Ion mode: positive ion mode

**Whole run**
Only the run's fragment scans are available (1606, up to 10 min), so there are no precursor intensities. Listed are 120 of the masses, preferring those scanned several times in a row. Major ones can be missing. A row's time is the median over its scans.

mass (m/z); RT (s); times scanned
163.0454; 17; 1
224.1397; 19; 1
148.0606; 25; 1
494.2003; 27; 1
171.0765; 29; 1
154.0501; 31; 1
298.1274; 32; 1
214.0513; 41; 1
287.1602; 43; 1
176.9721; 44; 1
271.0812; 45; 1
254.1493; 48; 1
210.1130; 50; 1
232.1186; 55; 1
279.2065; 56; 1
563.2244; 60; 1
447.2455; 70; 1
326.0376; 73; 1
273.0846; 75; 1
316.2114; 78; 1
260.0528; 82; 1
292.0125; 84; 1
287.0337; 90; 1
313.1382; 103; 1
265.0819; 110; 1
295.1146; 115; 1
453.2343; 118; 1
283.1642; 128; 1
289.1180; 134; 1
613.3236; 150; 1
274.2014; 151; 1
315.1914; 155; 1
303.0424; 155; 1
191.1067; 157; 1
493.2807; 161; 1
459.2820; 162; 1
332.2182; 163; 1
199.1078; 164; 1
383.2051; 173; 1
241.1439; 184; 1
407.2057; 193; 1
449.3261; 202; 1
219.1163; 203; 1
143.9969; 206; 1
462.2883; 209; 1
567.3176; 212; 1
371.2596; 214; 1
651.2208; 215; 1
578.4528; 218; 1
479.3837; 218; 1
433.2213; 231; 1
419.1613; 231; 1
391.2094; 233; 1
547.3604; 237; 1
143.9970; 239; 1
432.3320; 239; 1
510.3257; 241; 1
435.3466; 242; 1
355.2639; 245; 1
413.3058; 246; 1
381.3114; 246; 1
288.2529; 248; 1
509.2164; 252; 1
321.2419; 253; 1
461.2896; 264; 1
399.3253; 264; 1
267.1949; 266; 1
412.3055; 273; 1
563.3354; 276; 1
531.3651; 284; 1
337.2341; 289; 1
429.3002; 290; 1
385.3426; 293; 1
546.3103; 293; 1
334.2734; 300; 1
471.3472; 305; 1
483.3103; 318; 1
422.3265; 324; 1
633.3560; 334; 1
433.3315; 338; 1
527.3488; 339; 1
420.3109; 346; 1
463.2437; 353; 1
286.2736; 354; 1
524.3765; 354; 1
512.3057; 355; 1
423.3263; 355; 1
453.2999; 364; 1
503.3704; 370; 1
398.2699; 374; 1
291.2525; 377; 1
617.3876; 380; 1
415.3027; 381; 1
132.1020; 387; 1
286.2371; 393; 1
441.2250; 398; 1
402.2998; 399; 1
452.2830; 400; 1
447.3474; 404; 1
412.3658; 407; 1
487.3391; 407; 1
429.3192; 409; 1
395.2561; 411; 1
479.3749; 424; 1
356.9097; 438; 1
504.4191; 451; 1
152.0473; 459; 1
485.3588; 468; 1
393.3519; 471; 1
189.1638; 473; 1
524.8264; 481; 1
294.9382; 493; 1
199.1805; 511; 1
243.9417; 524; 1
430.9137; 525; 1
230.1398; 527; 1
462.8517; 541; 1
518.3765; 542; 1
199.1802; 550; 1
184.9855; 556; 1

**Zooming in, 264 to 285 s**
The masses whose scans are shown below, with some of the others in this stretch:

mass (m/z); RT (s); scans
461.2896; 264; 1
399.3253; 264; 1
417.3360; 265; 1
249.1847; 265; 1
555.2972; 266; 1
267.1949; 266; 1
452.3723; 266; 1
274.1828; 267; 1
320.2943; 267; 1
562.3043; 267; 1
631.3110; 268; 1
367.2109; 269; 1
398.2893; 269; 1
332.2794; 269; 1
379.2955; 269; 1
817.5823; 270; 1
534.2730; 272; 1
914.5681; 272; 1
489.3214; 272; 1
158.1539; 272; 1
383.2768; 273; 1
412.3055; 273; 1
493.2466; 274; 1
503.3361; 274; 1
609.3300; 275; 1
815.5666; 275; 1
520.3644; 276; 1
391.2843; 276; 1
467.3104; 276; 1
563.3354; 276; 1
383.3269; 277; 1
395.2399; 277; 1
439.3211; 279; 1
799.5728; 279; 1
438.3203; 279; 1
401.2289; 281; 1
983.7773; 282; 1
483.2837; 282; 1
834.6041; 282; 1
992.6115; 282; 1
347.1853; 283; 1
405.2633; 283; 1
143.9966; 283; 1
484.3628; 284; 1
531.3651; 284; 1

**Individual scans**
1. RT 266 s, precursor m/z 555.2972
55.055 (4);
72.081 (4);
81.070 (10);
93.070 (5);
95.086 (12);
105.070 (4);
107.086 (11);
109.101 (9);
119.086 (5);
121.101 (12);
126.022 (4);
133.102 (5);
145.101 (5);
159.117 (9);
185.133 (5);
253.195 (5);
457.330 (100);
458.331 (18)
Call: Likely formula C27H48O8S ([M+Na]+, ion C27H48NaO8S+). Class: Steroids and steroid derivatives. Another ion of the same compound would help confirm this.
Fragment ions:
55.055 C4H7+
81.070 C6H9+
93.070 C7H9+
95.086 C7H11+
105.070 C8H9+
107.086 C8H11+
109.101 C8H13+
119.086 C9H11+
121.101 C9H13+
133.102 C10H13+
145.101 C11H13+
159.117 C12H15+
185.133 C14H17+
457.330 C27H46NaO4+ (H2O4S lost)

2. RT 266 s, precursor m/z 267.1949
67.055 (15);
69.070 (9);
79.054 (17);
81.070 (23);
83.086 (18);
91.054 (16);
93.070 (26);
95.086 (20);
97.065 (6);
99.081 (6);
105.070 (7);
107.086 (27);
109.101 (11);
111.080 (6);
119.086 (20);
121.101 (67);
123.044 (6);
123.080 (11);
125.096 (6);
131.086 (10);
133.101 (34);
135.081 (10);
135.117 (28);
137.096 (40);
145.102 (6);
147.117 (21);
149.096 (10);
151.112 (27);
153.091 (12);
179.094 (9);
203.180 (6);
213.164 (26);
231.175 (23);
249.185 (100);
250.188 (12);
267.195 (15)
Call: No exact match. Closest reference: FA 18:2;O3 ([M+H-2H2O]+ 293.2111), shifted by -26.0157 (-C2H2). That gives C16H27O3+. Treat the relationship as a lead only.
Fragment ions:
67.055 C5H7+
69.070 C5H9+ (C11H18O3 lost)
79.054 C6H7+ (C10H20O3 lost)
81.070 C6H9+ (C10H18O3 lost)
83.086 C6H11+ (C10H16O3 lost)
91.054 C7H7+ (C9H20O3 lost)
93.070 C7H9+ (C9H18O3 lost)
95.086 C7H11+ (C9H16O3 lost)
97.065 C6H9O+ (C10H18O2 lost)
99.081 C6H11O+ (C10H16O2 lost)
105.070 C8H9+ (C8H18O3 lost)
107.086 C8H11+ (C8H16O3 lost)
109.101 C8H13+ (C8H14O3 lost)
111.080 C7H11O+ (C9H16O2 lost)
119.086 C9H11+ (C7H16O3 lost)
121.101 C9H13+ (C7H14O3 lost)
123.080 C8H11O+ (C8H16O2 lost)
125.096 C8H13O+ (C8H14O2 lost)
131.086 C10H11+
133.101 C10H13+ (C6H14O3 lost)
135.081 C9H11O+ (C7H16O2 lost)
135.117 C10H15+ (C6H12O3 lost)
137.096 C9H13O+ (C7H14O2 lost)
145.102 C11H13+
147.117 C11H15+ (C5H12O3 lost)
149.096 C10H13O+ (C6H14O2 lost)
151.112 C10H15O+ (C6H12O2 lost)
203.180 C15H23+ (CH2O2 + H2O lost)
213.164 C16H21+ (3 H2O lost)
231.175 C16H23O+ (2 H2O lost)
249.185 C16H25O2+ (H2O lost)
267.195 C16H27O3+ precursor

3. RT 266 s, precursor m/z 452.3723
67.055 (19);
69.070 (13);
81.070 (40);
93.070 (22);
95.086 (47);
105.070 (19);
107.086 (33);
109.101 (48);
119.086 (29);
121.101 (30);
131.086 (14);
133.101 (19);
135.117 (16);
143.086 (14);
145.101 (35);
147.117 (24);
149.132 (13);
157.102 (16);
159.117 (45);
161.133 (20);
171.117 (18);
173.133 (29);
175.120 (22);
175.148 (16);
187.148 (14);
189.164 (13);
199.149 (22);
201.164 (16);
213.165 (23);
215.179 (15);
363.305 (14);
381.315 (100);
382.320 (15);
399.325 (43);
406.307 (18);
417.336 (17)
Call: Ion formula C27H50NO4+; adduct and structure open. Class: Steroids and steroid derivatives.
Fragment ions:
67.055 C5H7+
69.070 C5H9+
81.070 C6H9+
93.070 C7H9+
95.086 C7H11+
105.070 C8H9+
107.086 C8H11+
109.101 C8H13+
119.086 C9H11+
121.101 C9H13+
131.086 C10H11+
133.101 C10H13+
135.117 C10H15+
143.086 C11H11+
145.101 C11H13+
147.117 C11H15+
149.132 C11H17+
157.102 C12H13+
159.117 C12H15+
161.133 C12H17+
171.117 C13H15+
173.133 C13H17+
175.148 C13H19+
187.148 C14H19+
189.164 C14H21+
199.149 C15H19+
201.164 C15H21+
213.165 C16H21+
215.179 C16H23+
363.305 C27H39+
381.315 C27H41O+
399.325 C27H43O2+ (2 H2O + NH3 lost)
406.307 C25H42O4+•
417.336 C27H45O3+ (H2O + NH3 lost)

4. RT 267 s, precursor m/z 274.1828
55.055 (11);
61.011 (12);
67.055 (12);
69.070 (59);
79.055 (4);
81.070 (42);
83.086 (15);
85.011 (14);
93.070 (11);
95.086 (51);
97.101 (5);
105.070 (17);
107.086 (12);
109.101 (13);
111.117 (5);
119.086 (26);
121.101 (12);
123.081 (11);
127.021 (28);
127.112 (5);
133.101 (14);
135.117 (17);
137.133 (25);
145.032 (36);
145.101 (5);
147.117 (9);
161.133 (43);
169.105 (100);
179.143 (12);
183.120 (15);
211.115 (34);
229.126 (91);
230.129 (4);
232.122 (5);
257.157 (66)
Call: Ion formula C14H28NO2S+; adduct and structure open.
Fragment ions:
55.055 C4H7+
61.011 C2H5S+
67.055 C5H7+
69.070 C5H9+
79.055 C6H7+
81.070 C6H9+ (C8H19NO2S lost)
83.086 C6H11+ (C8H17NO2S lost)
85.011 C4H5S+ (C10H23NO2 lost)
93.070 C7H9+
95.086 C7H11+ (C7H17NO2S lost)
97.101 C7H13+ (C7H15NO2S lost)
105.070 C8H9+
107.086 C8H11+
109.101 C8H13+ (C6H15NO2S lost)
111.117 C8H15+ (C6H13NO2S lost)
119.086 C9H11+
121.101 C9H13+
123.081 C8H11O+
127.021 C6H7OS+
127.112 C8H15O+ (C6H13NOS lost)
133.101 C10H13+
135.117 C10H15+
137.133 C10H17+ (C4H11NO2S lost)
145.032 C6H9O2S+ (C8H19N lost)
145.101 C11H13+
147.117 C11H15+
161.133 C12H17+
169.105 C10H17S+ (C4H11NO2 lost)
179.143 C12H19O+
183.120 C11H19S+ (C3H9NO2 lost)
211.115 C12H19OS+
229.126 C12H21O2S+ (C2H7N lost)
257.157 C14H25O2S+ (NH3 lost)

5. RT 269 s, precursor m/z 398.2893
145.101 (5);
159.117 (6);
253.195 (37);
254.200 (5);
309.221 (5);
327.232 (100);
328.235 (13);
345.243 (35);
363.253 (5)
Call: Likely formula C22H36O5 ([M+NH4]+, ion C22H40NO5+). Class: Steroids and steroid derivatives.
Fragment ions:
145.101 C11H13+
159.117 C12H15+
253.195 C19H25+
309.221 C22H29O+
327.232 C22H31O2+
345.243 C22H33O3+ (2 H2O + NH3 lost)
363.253 C22H35O4+ (H2O + NH3 lost)
Structure candidates for C22H36O5 [M+NH4]+, most likely first:
Bisnorcholic acid, CC(C(=O)O)C1CCC2C3C(O)CC4CC(O)CCC4(C)C3CC(O)C12C, p=40%
Dinoravicholic acid, CC(C(=O)O)C1C(O)CC2C3C(O)CC4CC(O)CCC4(C)C3CCC21C, p=8%
Dinorhyocholic acid, CC(C(=O)O)C1CCC2C3C(O)C(O)C4CC(O)CCC4(C)C3CCC12C, p=5%
something else, p=47%

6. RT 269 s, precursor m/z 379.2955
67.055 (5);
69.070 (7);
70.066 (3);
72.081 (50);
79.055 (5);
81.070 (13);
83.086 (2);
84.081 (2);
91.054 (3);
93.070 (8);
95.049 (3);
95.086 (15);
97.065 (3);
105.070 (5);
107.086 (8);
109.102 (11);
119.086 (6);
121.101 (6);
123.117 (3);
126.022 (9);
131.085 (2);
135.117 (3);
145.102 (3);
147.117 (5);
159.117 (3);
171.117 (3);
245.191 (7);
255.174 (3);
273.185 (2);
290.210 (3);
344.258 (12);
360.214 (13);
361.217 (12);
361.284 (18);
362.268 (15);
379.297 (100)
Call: Likely formula C22H38N2O3 ([M+H]+, ion C22H39N2O3+).
Fragment ions:
67.055 C5H7+
69.070 C5H9+
70.066 C4H8N+
72.081 C4H10N+
79.055 C6H7+
81.070 C6H9+
83.086 C6H11+
84.081 C5H10N+
91.054 C7H7+
93.070 C7H9+
95.049 C6H7O+
95.086 C7H11+
97.065 C6H9O+
105.070 C8H9+
107.086 C8H11+
109.102 C8H13+
119.086 C9H11+
121.101 C9H13+
123.117 C9H15+
131.085 C10H11+
135.117 C10H15+
145.102 C11H13+
147.117 C11H15+
159.117 C12H15+
171.117 C13H15+
245.191 C17H25O+ (C5H14N2O2 lost)
290.210 C18H28NO2+ (C4H11NO lost)
344.258 C22H34NO2+ (H2O + NH3 lost)
361.284 C22H37N2O2+ (H2O lost)
362.268 C22H36NO3+ (NH3 lost)
379.297 C22H39N2O3+ precursor

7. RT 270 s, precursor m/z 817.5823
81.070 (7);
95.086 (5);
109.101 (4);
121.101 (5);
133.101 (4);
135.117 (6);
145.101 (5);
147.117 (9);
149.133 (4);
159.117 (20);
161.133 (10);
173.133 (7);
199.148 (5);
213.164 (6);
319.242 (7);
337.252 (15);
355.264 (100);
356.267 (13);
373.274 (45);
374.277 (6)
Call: Ion formula C48H81O10+; adduct and structure open. Class: Steroids and steroid derivatives.
Fragment ions:
81.070 C6H9+
95.086 C7H11+
109.101 C8H13+
121.101 C9H13+
133.101 C10H13+
135.117 C10H15+
145.101 C11H13+
147.117 C11H15+
149.133 C11H17+
159.117 C12H15+
161.133 C12H17+
173.133 C13H17+
199.148 C15H19+
213.164 C16H21+
319.242 C24H31+
337.252 C24H33O+
355.264 C24H35O2+
373.274 C24H37O3+

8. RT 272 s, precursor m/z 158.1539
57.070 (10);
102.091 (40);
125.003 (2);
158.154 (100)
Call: Likely formula C9H19NO ([M+H]+, ion C9H20NO+).
Fragment ions:
57.070 C4H9+ (C5H11NO lost)
102.091 C5H12NO+ (C4H8 lost)
158.154 C9H20NO+ precursor

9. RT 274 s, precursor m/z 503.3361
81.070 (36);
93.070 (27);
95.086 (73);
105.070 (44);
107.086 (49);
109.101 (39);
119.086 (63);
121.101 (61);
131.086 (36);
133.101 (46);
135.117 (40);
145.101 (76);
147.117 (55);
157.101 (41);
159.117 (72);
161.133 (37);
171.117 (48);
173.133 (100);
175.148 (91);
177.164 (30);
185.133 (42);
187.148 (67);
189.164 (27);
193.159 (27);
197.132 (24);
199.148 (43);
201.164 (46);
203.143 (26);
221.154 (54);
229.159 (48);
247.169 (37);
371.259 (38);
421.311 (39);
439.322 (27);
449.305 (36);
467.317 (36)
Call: Formula C30H46O6, ion [M+H]+. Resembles ilexgeninA (CC1CCC2(C(=O)O)CCC3(C)C(=CCC4C5(C)CCC(O)C(C)(C(=O)O)C5CCC43C)C2C1(C)O) but not peak for peak; possibly an isomer. Compound class: Prenol lipids.
Fragment ions:
81.070 C6H9+
93.070 C7H9+
95.086 C7H11+
105.070 C8H9+
107.086 C8H11+
109.101 C8H13+
119.086 C9H11+
121.101 C9H13+
131.086 C10H11+
133.101 C10H13+
135.117 C10H15+
145.101 C11H13+
147.117 C11H15+
157.101 C12H13+
159.117 C12H15+
161.133 C12H17+
171.117 C13H15+
173.133 C13H17+
175.148 C13H19+
177.164 C13H21+
185.133 C14H17+
187.148 C14H19+
189.164 C14H21+
193.159 C13H21O+
199.148 C15H19+
201.164 C15H21+
221.154 C14H21O2+
247.169 C16H23O2+
421.311 C29H41O2+
439.322 C29H43O3+ (CH2O2 + H2O lost)
467.317 C30H43O4+ (2 H2O lost)

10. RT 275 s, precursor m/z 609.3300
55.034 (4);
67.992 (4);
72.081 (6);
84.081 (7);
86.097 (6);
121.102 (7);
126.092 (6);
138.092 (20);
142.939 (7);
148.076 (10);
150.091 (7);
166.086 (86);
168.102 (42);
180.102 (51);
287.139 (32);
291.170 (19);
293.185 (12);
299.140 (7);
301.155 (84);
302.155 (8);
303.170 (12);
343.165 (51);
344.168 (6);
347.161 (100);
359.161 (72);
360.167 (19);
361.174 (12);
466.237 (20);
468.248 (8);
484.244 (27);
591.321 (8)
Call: Tentative composition C33H45N4O7+. Class: Tetrapyrroles and derivatives.
Fragment ions:
72.081 C4H10N+
84.081 C5H10N+
86.097 C5H12N+
121.102 C9H13+
126.092 C7H12NO+
138.092 C8H12NO+
148.076 C9H10NO+
150.091 C9H12NO+
166.086 C9H12NO2+
168.102 C9H14NO2+
180.102 C10H14NO2+
287.139 C16H19N2O3+
291.170 C16H23N2O3+
293.185 C16H25N2O3+
299.140 C17H19N2O3+
301.155 C17H21N2O3+
302.155 C21H20NO+
303.170 C17H23N2O3+
343.165 C19H23N2O4+
347.161 C18H23N2O5+
359.161 C19H23N2O5+
360.167 C19H24N2O5+•
361.174 C14H25N4O7+
466.237 C31H32NO3+
468.248 C26H34N3O5+ (C7H11NO2 lost)
484.244 C26H34N3O6+ (C7H11NO lost)
591.321 C33H43N4O6+ (H2O lost)
Structure candidates for C33H44N4O7 [M+H]+, most likely first:
CCC1=C(C)C(Cc2[nH]c(Cc3[nH]c(CC4NC(=O)C(C)=C4CCO)c(C)c3CCC(=O)O)c(CCC(=O)O)c2C)NC1=O, p=14%
something else, p=86%

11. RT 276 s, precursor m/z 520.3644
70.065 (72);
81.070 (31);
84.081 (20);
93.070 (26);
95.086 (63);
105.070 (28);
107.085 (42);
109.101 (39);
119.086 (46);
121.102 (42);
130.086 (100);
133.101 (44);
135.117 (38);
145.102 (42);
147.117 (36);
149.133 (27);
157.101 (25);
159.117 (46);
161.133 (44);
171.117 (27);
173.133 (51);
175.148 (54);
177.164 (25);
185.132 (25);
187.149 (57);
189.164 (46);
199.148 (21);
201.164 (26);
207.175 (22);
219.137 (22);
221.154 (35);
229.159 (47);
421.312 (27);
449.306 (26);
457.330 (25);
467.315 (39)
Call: Elutes with scan 9, and the two masses fit one molecule, C30H46O6, as [M+H]+ there and [M+NH4]+ here. That would make the ion C30H50NO6+.
Fragment ions:
81.070 C6H9+
93.070 C7H9+
95.086 C7H11+
105.070 C8H9+
107.085 C8H11+
109.101 C8H13+
119.086 C9H11+
121.102 C9H13+
133.101 C10H13+
135.117 C10H15+
145.102 C11H13+
147.117 C11H15+
149.133 C11H17+
157.101 C12H13+
159.117 C12H15+
161.133 C12H17+
171.117 C13H15+
173.133 C13H17+
175.148 C13H19+
177.164 C13H21+
185.132 C14H17+
187.149 C14H19+
189.164 C14H21+
199.148 C15H19+
201.164 C15H21+
207.175 C14H23O+
219.137 C14H19O2+
221.154 C14H21O2+
229.159 C16H21O+
421.312 C29H41O2+
449.306 C30H41O3+
457.330 C29H45O4+ (CH5NO2 lost)
467.315 C30H43O4+ (2 H2O + NH3 lost)

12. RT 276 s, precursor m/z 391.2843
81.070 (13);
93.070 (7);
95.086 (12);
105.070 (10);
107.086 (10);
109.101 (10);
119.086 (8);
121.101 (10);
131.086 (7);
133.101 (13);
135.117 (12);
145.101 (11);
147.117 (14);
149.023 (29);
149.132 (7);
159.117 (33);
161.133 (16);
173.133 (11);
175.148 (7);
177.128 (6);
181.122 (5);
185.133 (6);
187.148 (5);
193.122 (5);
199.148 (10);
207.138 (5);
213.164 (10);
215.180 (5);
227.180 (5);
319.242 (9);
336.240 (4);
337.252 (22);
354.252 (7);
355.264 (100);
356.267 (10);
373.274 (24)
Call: Ion formula C24H39O4+; adduct and structure open. Class: Steroids and steroid derivatives.
Fragment ions:
81.070 C6H9+
93.070 C7H9+
95.086 C7H11+
105.070 C8H9+
107.086 C8H11+
109.101 C8H13+
119.086 C9H11+
121.101 C9H13+
131.086 C10H11+
133.101 C10H13+
135.117 C10H15+
145.101 C11H13+
147.117 C11H15+
149.023 C8H5O3+
149.132 C11H17+
159.117 C12H15+
161.133 C12H17+
173.133 C13H17+
175.148 C13H19+
177.128 C12H17O+
181.122 C11H17O2+
185.133 C14H17+
187.148 C14H19+
193.122 C12H17O2+ (C12H22O2 lost)
199.148 C15H19+ (C9H20O4 lost)
207.138 C13H19O2+ (C11H20O2 lost)
213.164 C16H21+ (C8H18O4 lost)
215.180 C16H23+ (C8H16O4 lost)
227.180 C17H23+ (C7H16O4 lost)
319.242 C24H31+
337.252 C24H33O+ (3 H2O lost)
355.264 C24H35O2+ (2 H2O lost)
373.274 C24H37O3+ (H2O lost)

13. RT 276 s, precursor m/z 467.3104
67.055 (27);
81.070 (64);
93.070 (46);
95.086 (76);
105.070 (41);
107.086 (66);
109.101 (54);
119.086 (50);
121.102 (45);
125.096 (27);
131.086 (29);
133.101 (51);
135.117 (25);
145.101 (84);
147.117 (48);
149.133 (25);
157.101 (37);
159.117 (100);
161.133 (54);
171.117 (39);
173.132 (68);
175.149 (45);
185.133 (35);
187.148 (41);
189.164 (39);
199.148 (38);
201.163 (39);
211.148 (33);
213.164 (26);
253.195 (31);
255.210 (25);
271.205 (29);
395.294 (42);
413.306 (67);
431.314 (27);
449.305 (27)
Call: By mass alone: 173.132 C13H17+, 171.117 C13H15+, 161.133 C12H17+, 159.117 C12H15+, 157.101 C12H13+, 149.133 C11H17+, 147.117 C11H15+, 145.101 C11H13+, 135.117 C10H15+, 133.101 C10H13+, 131.086 C10H11+, 121.102 C9H13+, 119.086 C9H11+, 109.101 C8H13+, 107.086 C8H11+, 105.070 C8H9+, 95.086 C7H11+, 93.070 C7H9+, 81.070 C6H9+, 67.055 C5H7+. Ranked ion formulas (unconfirmed): C25H43N2O6+ 0.24.

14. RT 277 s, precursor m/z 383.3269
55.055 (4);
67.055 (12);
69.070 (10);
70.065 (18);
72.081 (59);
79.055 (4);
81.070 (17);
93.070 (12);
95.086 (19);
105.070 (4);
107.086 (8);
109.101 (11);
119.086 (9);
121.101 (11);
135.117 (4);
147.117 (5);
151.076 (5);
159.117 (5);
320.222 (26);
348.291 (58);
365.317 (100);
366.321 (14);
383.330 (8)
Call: Likely formula C22H42N2O3 ([M+H]+, ion C22H43N2O3+).
Fragment ions:
55.055 C4H7+
67.055 C5H7+
69.070 C5H9+
70.065 C4H8N+
72.081 C4H10N+
79.055 C6H7+
81.070 C6H9+
93.070 C7H9+
95.086 C7H11+
105.070 C8H9+
107.086 C8H11+
109.101 C8H13+
119.086 C9H11+
121.101 C9H13+
135.117 C10H15+
147.117 C11H15+
151.076 C9H11O2+
159.117 C12H15+
348.291 C22H38NO2+ (H2O + NH3 lost)
365.317 C22H41N2O2+ (H2O lost)
383.330 C22H43N2O3+ precursor

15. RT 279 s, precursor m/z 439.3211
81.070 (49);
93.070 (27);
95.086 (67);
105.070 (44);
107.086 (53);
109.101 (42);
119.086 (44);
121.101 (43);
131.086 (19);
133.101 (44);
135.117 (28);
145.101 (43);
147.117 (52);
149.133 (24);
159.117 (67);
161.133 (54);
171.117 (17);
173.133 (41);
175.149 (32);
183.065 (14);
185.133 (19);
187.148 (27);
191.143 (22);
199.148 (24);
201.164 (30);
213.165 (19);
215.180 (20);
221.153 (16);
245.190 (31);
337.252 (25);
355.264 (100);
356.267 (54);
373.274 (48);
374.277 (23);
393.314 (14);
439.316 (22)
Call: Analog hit: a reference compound | CC(=CCCC(C)C1CCC2(C)C3=CCC4C(C)(C)C(=O)CCC4(C)C3CCC12C)C(=O)O | [M+H-H2O]+ | delta +1.9793 | +O -CH2. Ion formula C29H43O3+. The scaffold is a hypothesis.
Fragment ions:
81.070 C6H9+
93.070 C7H9+
95.086 C7H11+
105.070 C8H9+
107.086 C8H11+
109.101 C8H13+
119.086 C9H11+
121.101 C9H13+
133.101 C10H13+
135.117 C10H15+
145.101 C11H13+
147.117 C11H15+
149.133 C11H17+
159.117 C12H15+
161.133 C12H17+
171.117 C13H15+
173.133 C13H17+
175.149 C13H19+
185.133 C14H17+
187.148 C14H19+
191.143 C13H19O+
201.164 C15H21+
215.180 C16H23+
439.316 C29H43O3+ precursor

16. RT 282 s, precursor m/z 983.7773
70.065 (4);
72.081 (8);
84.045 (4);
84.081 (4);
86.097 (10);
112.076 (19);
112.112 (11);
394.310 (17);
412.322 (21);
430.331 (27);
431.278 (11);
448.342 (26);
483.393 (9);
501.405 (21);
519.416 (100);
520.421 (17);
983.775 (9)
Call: Tentative composition C58H103N4O8+.
Fragment ions:
70.065 C4H8N+
72.081 C4H10N+
84.045 C4H6NO+
84.081 C5H10N+
86.097 C5H12N+
112.076 C6H10NO+
112.112 C7H14N+
394.310 C27H40NO+
412.322 C27H42NO2+
430.331 C27H44NO3+
448.342 C27H46NO4+
501.405 C31H53N2O3+
519.416 C31H55N2O4+
983.775 C58H103N4O8+ precursor
Structure candidates for C58H102N4O8 [M+H]+, most likely first:
CC(CCC(=O)NCCCNCCCCNCCCNC(=O)CCC(C)C1CCC2C3C(O)CC4CC(O)CCC4(C)C3CC(O)C12C)C1CCC2C3C(O)CC4CC(O)CCC4(C)C3CC(O)C12C, p=46%
something else, p=54%

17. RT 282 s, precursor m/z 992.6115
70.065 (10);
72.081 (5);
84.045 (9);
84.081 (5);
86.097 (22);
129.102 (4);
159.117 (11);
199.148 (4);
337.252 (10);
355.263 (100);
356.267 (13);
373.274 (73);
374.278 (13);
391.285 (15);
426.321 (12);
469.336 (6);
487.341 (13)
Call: By mass alone: 159.117 C12H15+, 86.097 C5H12N+, 84.045 C4H6NO+, 70.065 C4H8N+.

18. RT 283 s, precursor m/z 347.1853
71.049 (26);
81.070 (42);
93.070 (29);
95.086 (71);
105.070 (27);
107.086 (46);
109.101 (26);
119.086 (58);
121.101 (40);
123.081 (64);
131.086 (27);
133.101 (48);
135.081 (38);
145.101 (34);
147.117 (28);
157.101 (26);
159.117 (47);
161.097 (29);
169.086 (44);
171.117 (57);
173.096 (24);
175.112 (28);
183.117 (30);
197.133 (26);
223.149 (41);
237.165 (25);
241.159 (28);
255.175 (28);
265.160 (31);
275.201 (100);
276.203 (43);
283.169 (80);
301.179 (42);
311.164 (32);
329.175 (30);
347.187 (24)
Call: Ion formula C20H27O5+; adduct and structure open.
Fragment ions:
71.049 C4H7O+
81.070 C6H9+
93.070 C7H9+
95.086 C7H11+
105.070 C8H9+
107.086 C8H11+
109.101 C8H13+
119.086 C9H11+
121.101 C9H13+
123.081 C8H11O+
131.086 C10H11+
133.101 C10H13+
135.081 C9H11O+
145.101 C11H13+
147.117 C11H15+
157.101 C12H13+ (C8H14O5 lost)
159.117 C12H15+ (C8H12O5 lost)
161.097 C11H13O+ (C9H14O4 lost)
169.086 C9H13O3+ (C11H14O2 lost)
171.117 C13H15+ (C7H12O5 lost)
173.096 C12H13O+ (C8H14O4 lost)
175.112 C12H15O+ (C8H12O4 lost)
183.117 C14H15+ (C6H12O5 lost)
197.133 C15H17+ (C5H10O5 lost)
223.149 C17H19+ (C3H8O5 lost)
237.165 C18H21+ (C2H6O5 lost)
241.159 C17H21O+ (C3H6O4 lost)
255.175 C18H23O+ (C2H4O4 lost)
265.160 C19H21O+
275.201 C18H27O2+ (C2O3 lost)
283.169 C19H23O2+ (CH2O2 + H2O lost)
301.179 C19H25O3+ (CH2O2 lost)
311.164 C20H23O3+ (2 H2O lost)
329.175 C20H25O4+ (H2O lost)
347.187 C20H27O5+ precursor

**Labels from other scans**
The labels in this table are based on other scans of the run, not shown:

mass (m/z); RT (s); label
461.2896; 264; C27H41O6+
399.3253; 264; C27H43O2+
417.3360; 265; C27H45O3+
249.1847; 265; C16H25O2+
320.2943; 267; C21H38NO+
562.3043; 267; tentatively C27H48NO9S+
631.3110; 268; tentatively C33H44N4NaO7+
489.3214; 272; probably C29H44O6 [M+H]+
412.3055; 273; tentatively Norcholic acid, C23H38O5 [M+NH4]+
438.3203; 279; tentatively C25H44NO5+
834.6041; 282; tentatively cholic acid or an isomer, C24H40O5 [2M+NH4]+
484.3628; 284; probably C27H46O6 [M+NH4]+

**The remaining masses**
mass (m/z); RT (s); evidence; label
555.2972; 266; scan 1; probably C27H48O8S [M+Na]+
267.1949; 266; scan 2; C16H27O3+
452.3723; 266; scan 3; C27H50NO4+
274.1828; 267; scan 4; C14H28NO2S+
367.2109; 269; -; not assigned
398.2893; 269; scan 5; probably C22H36O5 [M+NH4]+
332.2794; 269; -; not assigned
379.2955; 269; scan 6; probably C22H38N2O3 [M+H]+
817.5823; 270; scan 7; C48H81O10+
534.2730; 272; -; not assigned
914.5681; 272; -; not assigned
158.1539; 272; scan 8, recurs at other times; probably C9H19NO [M+H]+ (perhaps background, or a peak's tail)
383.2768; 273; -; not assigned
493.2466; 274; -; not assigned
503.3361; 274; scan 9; tentatively ilexgeninA or an isomer, C30H46O6 [M+H]+
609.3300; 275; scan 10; tentatively C33H45N4O7+
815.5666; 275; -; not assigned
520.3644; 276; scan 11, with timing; probably [M+NH4]+ of the molecule that gives 503.3361 (tentatively ilexgeninA or an isomer)
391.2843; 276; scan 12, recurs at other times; C24H39O4+ (perhaps background, or a peak's tail)
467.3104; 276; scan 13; not assigned
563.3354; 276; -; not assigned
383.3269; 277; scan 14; probably C22H42N2O3 [M+H]+
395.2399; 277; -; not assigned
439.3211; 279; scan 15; C29H43O3+
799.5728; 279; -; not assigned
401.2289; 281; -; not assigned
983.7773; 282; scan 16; tentatively C58H103N4O8+
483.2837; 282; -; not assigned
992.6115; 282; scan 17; not assigned
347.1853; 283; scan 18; C20H27O5+
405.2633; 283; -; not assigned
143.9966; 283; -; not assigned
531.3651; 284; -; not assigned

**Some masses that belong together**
- At 274 s, 2 masses probably come from one molecule, tentatively ilexgeninA or an isomer (C30H46O6): 503.3361 [M+H]+ and 520.3644 [M+NH4]+.